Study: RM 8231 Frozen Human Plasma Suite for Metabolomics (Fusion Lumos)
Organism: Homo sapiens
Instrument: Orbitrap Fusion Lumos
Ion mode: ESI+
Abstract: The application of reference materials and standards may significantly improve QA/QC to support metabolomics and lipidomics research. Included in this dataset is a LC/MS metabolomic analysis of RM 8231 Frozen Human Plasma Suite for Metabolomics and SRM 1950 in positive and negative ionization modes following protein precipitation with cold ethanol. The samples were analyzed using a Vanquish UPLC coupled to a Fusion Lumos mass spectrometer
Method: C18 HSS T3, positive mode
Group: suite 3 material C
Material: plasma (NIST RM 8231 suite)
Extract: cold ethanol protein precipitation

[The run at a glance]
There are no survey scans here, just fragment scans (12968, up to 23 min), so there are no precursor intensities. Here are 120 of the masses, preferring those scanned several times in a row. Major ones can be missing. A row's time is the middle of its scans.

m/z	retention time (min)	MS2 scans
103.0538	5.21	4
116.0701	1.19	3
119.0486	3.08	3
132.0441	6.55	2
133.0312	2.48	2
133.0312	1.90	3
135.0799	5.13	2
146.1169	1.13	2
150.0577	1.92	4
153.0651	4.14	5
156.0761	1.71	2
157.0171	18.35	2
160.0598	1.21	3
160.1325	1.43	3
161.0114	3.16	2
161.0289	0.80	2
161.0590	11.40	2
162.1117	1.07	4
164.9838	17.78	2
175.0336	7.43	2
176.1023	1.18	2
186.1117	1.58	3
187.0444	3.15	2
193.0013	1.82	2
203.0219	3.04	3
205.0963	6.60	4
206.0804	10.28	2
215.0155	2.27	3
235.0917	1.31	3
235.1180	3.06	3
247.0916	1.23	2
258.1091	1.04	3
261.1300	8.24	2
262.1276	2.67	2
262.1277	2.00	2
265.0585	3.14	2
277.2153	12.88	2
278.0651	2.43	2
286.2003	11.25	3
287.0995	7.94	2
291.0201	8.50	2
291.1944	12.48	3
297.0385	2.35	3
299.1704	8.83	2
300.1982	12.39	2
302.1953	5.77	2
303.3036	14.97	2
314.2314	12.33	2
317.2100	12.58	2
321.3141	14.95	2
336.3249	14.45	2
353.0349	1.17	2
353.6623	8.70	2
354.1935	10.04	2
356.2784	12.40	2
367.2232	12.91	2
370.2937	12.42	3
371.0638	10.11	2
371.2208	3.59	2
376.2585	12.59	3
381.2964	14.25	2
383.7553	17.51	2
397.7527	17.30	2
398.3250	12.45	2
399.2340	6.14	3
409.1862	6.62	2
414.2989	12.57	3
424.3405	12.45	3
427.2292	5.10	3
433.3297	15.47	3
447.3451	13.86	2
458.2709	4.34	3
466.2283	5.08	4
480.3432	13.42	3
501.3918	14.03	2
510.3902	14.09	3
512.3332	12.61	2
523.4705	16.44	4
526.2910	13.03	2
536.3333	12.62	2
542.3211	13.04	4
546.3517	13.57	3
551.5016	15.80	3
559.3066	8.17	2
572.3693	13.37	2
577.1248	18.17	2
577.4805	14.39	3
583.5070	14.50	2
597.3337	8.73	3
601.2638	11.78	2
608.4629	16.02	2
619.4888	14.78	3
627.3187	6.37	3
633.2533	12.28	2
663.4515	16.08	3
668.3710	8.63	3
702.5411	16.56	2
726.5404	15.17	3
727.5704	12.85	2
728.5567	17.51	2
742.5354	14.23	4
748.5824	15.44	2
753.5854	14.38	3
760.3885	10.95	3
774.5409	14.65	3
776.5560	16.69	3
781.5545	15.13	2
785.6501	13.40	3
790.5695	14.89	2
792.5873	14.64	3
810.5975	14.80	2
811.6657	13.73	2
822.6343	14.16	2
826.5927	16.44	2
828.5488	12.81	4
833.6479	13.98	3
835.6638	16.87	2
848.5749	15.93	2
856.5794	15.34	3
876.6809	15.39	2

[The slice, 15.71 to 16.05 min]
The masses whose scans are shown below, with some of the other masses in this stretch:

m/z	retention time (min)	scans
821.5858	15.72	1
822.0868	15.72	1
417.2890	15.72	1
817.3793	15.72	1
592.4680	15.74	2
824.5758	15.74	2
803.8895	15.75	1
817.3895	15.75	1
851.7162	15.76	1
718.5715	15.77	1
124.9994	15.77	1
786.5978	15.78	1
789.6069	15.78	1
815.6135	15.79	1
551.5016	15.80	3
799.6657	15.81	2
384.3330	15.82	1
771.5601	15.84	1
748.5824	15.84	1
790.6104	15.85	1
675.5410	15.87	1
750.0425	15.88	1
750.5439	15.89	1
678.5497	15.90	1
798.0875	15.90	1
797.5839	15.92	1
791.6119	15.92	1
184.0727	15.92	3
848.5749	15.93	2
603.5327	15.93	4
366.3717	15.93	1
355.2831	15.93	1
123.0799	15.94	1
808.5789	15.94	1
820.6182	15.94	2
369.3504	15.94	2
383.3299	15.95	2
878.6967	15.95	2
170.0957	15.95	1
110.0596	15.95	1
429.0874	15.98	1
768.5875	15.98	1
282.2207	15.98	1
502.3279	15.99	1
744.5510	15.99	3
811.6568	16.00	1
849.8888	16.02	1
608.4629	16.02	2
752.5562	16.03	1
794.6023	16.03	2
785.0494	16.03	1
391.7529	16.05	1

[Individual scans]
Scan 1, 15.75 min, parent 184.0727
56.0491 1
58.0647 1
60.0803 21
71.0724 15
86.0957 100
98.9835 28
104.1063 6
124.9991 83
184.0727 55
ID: The ion is C5H15NO4P+. Possibly formed in the source.
Peak assignments:
60.0803 C3H10N+
86.0957 C5H12N+
98.9835 H4O4P+
104.1063 C5H14NO+
124.9991 C2H6O4P+
184.0727 C5H15NO4P+ (precursor)

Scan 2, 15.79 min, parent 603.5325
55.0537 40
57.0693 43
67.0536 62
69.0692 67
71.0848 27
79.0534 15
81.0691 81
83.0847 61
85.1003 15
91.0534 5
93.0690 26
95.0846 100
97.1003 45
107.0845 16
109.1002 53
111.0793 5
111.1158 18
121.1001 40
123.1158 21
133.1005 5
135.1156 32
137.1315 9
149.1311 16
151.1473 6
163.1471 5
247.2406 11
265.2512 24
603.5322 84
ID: The ion is C39H71O4+.
Peak assignments:
55.0537 C4H7+
57.0693 C4H9+
67.0536 C5H7+
69.0692 C5H9+
71.0848 C5H11+
79.0534 C6H7+
81.0691 C6H9+
83.0847 C6H11+
85.1003 C6H13+
91.0534 C7H7+
93.0690 C7H9+
95.0846 C7H11+
97.1003 C7H13+
107.0845 C8H11+
109.1002 C8H13+
111.0793 C7H11O+
111.1158 C8H15+
121.1001 C9H13+
123.1158 C9H15+
133.1005 C10H13+
135.1156 C10H15+
137.1315 C10H17+
149.1311 C11H17+
151.1473 C11H19+
163.1471 C12H19+
247.2406 C18H31+
265.2512 C18H33O+
603.5322 C39H71O4+ (precursor)

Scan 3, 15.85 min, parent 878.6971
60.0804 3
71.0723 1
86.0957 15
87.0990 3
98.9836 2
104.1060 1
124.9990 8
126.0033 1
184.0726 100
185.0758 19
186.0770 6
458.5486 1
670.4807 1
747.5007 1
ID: Level 3: PC O-44:5 | C52H96NO7P | [M+H]+.
Peak assignments:
86.0957 C5H12N+
124.9990 C2H6O4P+
184.0726 C5H15NO4P+

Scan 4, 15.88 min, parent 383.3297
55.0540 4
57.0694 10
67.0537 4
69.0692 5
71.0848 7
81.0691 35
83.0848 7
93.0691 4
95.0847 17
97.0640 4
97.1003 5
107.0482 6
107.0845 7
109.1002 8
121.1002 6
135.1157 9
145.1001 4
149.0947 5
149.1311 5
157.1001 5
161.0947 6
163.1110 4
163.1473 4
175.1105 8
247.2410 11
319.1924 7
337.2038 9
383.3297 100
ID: [M+H]+ of C27H42O; a weak lead is 3,5-cholestadien-7-one, CC(C)CCCC(C)C1CCC2C3C(=O)C=C4C=CCCC4(C)C3CCC12C or something close to it.
Peak assignments:
55.0540 C4H7+
57.0694 C4H9+
67.0537 C5H7+
69.0692 C5H9+
71.0848 C5H11+
81.0691 C6H9+
83.0848 C6H11+
93.0691 C7H9+
95.0847 C7H11+
97.0640 C6H9O+
97.1003 C7H13+
107.0482 C7H7O+
107.0845 C8H11+
109.1002 C8H13+
121.1002 C9H13+
135.1157 C10H15+
145.1001 C11H13+
149.0947 C10H13O+
149.1311 C11H17+
157.1001 C12H13+
161.0947 C11H13O+
163.1110 C11H15O+
163.1473 C12H19+
175.1105 C12H15O+
247.2410 C18H31+
383.3297 C27H43O+ (precursor)
Ranked candidates for C27H42O [M+H]+:
41% 3,5-cholestadien-7-one, CC(C)CCCC(C)C1CCC2C3C(=O)C=C4C=CCCC4(C)C3CCC12C
20% CC(C)CCCC(C)C1CCC2C3=CC=C4CC(=O)CCC4(C)C3CCC21C
6% CC(C)CCCC(C)C1CCC2C3=CC(=O)C4CC=CCC4(C)C3CCC21C
33% not listed

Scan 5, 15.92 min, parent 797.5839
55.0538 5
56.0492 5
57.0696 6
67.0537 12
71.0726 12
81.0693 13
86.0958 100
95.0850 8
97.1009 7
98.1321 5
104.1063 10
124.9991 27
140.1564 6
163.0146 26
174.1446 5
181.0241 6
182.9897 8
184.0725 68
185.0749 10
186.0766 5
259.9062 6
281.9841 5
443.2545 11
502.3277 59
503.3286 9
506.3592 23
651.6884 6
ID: Tentative composition C45H83NO8P+.

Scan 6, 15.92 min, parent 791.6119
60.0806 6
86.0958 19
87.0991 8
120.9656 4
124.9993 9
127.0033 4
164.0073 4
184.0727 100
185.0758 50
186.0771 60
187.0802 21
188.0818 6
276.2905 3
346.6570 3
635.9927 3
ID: Low-mass fragments fit 86.0958 C5H12N+, 60.0806 C3H10N+. Formula: undetermined. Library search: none.

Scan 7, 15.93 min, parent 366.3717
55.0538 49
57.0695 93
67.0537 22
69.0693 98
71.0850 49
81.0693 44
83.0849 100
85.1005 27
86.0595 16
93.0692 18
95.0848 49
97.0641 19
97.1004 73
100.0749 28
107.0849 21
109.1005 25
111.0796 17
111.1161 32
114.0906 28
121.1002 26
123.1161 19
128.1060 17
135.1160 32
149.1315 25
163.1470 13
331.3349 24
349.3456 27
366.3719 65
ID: Likely formula C24H47NO ([M+H]+, ion C24H48NO+).
Peak assignments:
55.0538 C4H7+
57.0695 C4H9+
67.0537 C5H7+
69.0693 C5H9+
71.0850 C5H11+
81.0693 C6H9+
83.0849 C6H11+
85.1005 C6H13+
86.0595 C4H8NO+
93.0692 C7H9+
95.0848 C7H11+
97.0641 C6H9O+
97.1004 C7H13+
100.0749 C5H10NO+
107.0849 C8H11+
109.1005 C8H13+
111.0796 C7H11O+
111.1161 C8H15+
114.0906 C6H12NO+
121.1002 C9H13+
123.1161 C9H15+
128.1060 C7H14NO+
135.1160 C10H15+
149.1315 C11H17+
163.1470 C12H19+
366.3719 C24H48NO+ (precursor)

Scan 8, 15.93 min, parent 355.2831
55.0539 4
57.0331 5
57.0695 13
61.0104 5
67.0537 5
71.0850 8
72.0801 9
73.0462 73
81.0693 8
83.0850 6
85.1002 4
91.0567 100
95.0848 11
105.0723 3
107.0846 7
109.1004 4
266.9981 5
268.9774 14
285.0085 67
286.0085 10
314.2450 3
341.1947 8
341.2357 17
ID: Likely siloxane background ion.

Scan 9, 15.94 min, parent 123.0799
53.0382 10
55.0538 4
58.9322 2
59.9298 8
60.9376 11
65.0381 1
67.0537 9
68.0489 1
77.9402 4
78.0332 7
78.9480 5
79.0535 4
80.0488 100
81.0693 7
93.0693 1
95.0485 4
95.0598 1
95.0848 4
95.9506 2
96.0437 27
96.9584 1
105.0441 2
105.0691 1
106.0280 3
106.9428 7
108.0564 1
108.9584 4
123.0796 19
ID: Tentative composition C8H11O+. This scan alone may not settle the call. Much of the strong signal is not assigned to this ion.

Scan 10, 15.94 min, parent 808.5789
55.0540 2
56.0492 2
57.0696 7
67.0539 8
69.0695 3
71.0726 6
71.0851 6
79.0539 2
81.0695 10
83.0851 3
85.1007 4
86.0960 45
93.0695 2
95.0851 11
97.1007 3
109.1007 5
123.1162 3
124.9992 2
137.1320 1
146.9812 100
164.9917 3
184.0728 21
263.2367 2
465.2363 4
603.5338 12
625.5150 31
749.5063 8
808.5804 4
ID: Likely formula C44H84NO8P ([M+Na]+, ion C44H84NNaO8P+).
Peak assignments:
57.0696 C4H9+
67.0539 C5H7+
71.0851 C5H11+
81.0695 C6H9+
85.1007 C6H13+
86.0960 C5H12N+
95.0851 C7H11+
109.1007 C8H13+
146.9812 C2H5NaO4P+
603.5338 C42H69NO+•
625.5150 C41H69O4+
808.5804 C44H84NNaO8P+ (precursor)

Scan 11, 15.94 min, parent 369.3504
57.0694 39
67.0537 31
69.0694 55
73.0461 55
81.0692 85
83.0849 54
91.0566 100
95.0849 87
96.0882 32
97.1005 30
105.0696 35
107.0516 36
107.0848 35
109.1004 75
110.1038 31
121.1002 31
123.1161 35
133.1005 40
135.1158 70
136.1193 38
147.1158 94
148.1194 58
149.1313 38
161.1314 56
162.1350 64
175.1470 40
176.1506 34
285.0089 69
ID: The ion is C27H45+. This scan alone may not settle the call.
Peak assignments:
57.0694 C4H9+
67.0537 C5H7+
69.0694 C5H9+
81.0692 C6H9+
83.0849 C6H11+
95.0849 C7H11+
97.1005 C7H13+
105.0696 C8H9+
107.0848 C8H11+
109.1004 C8H13+
121.1002 C9H13+
123.1161 C9H15+
133.1005 C10H13+
135.1158 C10H15+
147.1158 C11H15+
149.1313 C11H17+
161.1314 C12H17+
175.1470 C13H19+
Ranked candidates:
14% Cholesterol, CC(C)CCCC(C)C1CCC2C3CC=C4CC(O)CCC4(C)C3CCC12C as [M+H-H2O]+
8% 5-beta-cholestan-3-beta,6-beta-diol, CC(C)CCCC(C)C1CCC2C3CC(O)C4CC(O)CCC4(C)C3CCC12C as [M+H-2H2O]+
8% 5alpha-Hydroxycholesterol, CC(C)CCCC(C)C1CCC2C3CCC4(O)CC(O)CCC4(C)C3CCC12C as [M+H-2H2O]+
7% CC(C)CCCC(C)C1CCC2C3CCC4CC(O)CC(O)C4(C)C3CCC12C as [M+H-2H2O]+
6% 5beta-cholestane-3alpha,7alpha-diol, CC(C)CCCC(C)C1CCC2C3C(O)CC4CC(O)CCC4(C)C3CCC12C as [M+H-2H2O]+
57% not listed

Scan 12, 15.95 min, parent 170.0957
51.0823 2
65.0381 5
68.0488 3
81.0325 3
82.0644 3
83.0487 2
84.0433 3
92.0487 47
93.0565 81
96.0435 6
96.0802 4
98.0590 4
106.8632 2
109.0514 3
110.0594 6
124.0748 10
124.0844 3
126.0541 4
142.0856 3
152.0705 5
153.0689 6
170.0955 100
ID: The ion is C12H12N+.
Peak assignments:
65.0381 C5H5+
92.0487 C6H6N+
93.0565 C6H7N+•
153.0689 C12H9+
170.0955 C12H12N+ (precursor)

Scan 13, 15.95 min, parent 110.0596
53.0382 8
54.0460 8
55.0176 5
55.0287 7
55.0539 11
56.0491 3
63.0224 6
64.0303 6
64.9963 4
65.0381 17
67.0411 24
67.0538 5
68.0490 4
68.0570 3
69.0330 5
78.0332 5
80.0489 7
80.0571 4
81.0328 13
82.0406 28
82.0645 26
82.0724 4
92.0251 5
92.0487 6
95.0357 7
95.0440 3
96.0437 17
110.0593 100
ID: The ion is C6H8NO+.
Peak assignments:
53.0382 C4H5+
55.0176 C3H3O+
55.0539 C4H7+
56.0491 C3H6N+
63.0224 C5H3+
64.0303 C5H4+•
65.0381 C5H5+
67.0538 C5H7+
68.0490 C4H6N+
69.0330 C4H5O+
78.0332 C5H4N+
80.0489 C5H6N+
81.0328 C5H5O+
82.0645 C5H8N+
92.0251 C6H4O+•
92.0487 C6H6N+
95.0357 C5H5NO+•
96.0437 C5H6NO+
110.0593 C6H8NO+ (precursor)

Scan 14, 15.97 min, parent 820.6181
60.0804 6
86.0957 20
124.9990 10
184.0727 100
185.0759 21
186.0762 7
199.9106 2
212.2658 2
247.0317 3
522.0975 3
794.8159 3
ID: Level 3: PC O-40:6 | C48H86NO7P | [M+H]+.
Peak assignments:
60.0804 C3H10N+
86.0957 C5H12N+
124.9990 C2H6O4P+
184.0727 C5H15NO4P+

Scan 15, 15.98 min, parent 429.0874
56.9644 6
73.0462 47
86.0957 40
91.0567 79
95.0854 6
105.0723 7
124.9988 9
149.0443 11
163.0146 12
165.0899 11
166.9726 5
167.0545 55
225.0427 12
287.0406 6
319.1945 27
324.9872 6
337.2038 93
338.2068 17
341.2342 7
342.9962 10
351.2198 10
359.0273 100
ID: Likely metal adduct ion.

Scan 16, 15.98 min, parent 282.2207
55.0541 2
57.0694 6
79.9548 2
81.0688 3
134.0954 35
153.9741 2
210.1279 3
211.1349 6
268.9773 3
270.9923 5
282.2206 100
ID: The ion is C20H28N+.
Peak assignments:
55.0541 C4H7+
57.0694 C4H9+
81.0688 C6H9+
134.0954 C9H12N+
211.1349 C15H17N+•
282.2206 C20H28N+ (precursor)
Ranked candidates for C20H27N [M+H]+:
5% DBDPA, CC(C)(C)c1ccc(Nc2ccc(C(C)(C)C)cc2)cc1
5% N-phenyl-4-(2,4,4-trimethylpentan-2-yl)aniline, CC(C)(C)CC(C)(C)c1ccc(Nc2ccccc2)cc1
90% not listed

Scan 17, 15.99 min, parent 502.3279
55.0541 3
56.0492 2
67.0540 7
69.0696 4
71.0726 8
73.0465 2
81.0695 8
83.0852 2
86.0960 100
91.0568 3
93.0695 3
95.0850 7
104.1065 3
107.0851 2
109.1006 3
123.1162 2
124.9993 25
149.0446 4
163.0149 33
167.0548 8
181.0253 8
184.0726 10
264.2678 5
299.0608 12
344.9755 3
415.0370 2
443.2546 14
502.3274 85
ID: Likely formula C26H48NO6P ([M+H]+, ion C26H49NO6P+).
Peak assignments:
67.0540 C5H7+
81.0695 C6H9+
86.0960 C5H12N+
95.0850 C7H11+
124.9993 C2H6O4P+
163.0149 C5H8O4P+
181.0253 C5H10O5P+
184.0726 C5H15NO4P+
502.3274 C26H49NO6P+ (precursor)

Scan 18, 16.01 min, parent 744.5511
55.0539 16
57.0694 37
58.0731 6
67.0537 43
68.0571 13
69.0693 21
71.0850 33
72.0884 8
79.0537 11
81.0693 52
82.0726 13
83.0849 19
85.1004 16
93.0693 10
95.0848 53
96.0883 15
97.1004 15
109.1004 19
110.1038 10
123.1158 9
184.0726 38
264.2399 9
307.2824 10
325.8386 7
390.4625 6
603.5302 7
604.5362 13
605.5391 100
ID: The ion is C41H79NO8P+.
Peak assignments:
55.0539 C4H7+
57.0694 C4H9+
67.0537 C5H7+
69.0693 C5H9+
71.0850 C5H11+
79.0537 C6H7+
81.0693 C6H9+
83.0849 C6H11+
85.1004 C6H13+
93.0693 C7H9+
95.0848 C7H11+
97.1004 C7H13+
109.1004 C8H13+
123.1158 C9H15+
184.0726 C5H15NO4P+
603.5302 C39H71O4+

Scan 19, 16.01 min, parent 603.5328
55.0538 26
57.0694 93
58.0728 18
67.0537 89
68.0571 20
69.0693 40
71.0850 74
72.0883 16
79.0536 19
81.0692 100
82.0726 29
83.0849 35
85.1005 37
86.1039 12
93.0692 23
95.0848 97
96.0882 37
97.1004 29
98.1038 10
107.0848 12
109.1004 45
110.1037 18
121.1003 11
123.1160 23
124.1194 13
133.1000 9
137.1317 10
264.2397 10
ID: The ion is C39H71O4+. Likely class: Glycerolipids.
Peak assignments:
55.0538 C4H7+
57.0694 C4H9+
67.0537 C5H7+
69.0693 C5H9+
71.0850 C5H11+
79.0536 C6H7+
81.0692 C6H9+
83.0849 C6H11+
85.1005 C6H13+
93.0692 C7H9+
95.0848 C7H11+
97.1004 C7H13+
107.0848 C8H11+
109.1004 C8H13+
121.1003 C9H13+
123.1160 C9H15+
133.1000 C10H13+
137.1317 C10H17+

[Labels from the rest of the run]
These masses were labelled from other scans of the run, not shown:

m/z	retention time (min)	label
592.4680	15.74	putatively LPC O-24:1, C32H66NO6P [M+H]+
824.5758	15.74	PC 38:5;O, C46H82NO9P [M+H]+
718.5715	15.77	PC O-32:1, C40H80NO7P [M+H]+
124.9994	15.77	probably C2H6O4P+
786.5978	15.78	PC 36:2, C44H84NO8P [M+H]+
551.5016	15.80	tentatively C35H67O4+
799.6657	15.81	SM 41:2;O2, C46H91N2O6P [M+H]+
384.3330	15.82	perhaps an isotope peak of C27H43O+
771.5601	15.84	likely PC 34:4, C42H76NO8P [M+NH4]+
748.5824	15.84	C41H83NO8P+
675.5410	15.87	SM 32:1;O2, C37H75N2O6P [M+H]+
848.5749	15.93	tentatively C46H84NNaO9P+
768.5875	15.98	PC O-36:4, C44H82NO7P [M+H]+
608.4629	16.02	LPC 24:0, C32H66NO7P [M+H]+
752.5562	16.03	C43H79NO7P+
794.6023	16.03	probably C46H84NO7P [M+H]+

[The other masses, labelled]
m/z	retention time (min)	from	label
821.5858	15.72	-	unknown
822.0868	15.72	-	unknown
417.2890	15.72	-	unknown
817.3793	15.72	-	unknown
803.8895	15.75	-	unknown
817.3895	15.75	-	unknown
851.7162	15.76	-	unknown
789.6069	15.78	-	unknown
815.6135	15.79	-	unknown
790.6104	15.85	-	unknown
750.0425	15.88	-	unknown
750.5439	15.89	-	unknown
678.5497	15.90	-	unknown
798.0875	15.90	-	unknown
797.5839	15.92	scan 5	perhaps an isotope peak of C45H83NO8P+
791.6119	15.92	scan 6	unknown
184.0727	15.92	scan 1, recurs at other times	C5H15NO4P+ (perhaps background, or a peak's tail)
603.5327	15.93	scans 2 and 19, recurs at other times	C39H71O4+ (perhaps background, or a peak's tail)
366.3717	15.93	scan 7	probably C24H47NO [M+H]+
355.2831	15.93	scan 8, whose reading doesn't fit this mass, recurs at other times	unknown (perhaps background, or a peak's tail)
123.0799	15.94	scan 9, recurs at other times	tentatively C8H11O+ (the spectrum may be mixed) (perhaps background, or a peak's tail)
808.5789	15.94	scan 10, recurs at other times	probably C44H84NO8P [M+Na]+ (perhaps background, or a peak's tail)
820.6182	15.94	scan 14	PC O-40:6, C48H86NO7P [M+H]+
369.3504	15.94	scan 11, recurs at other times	probably C27H45+ (perhaps background, or a peak's tail)
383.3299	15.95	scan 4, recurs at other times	tentatively 3,5-cholestadien-7-one or an isomer, C27H42O [M+H]+ (perhaps background, or a peak's tail)
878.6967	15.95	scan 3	PC O-44:5, C52H96NO7P [M+H]+
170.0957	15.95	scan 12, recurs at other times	C12H12N+ (perhaps background, or a peak's tail)
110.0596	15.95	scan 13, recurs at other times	C6H8NO+ (perhaps background, or a peak's tail)
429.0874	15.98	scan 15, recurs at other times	probably a metal adduct ion (perhaps background, or a peak's tail)
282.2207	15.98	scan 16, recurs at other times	C20H28N+ (perhaps background, or a peak's tail)
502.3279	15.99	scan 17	probably C26H48NO6P [M+H]+
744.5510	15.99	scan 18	C41H79NO8P+
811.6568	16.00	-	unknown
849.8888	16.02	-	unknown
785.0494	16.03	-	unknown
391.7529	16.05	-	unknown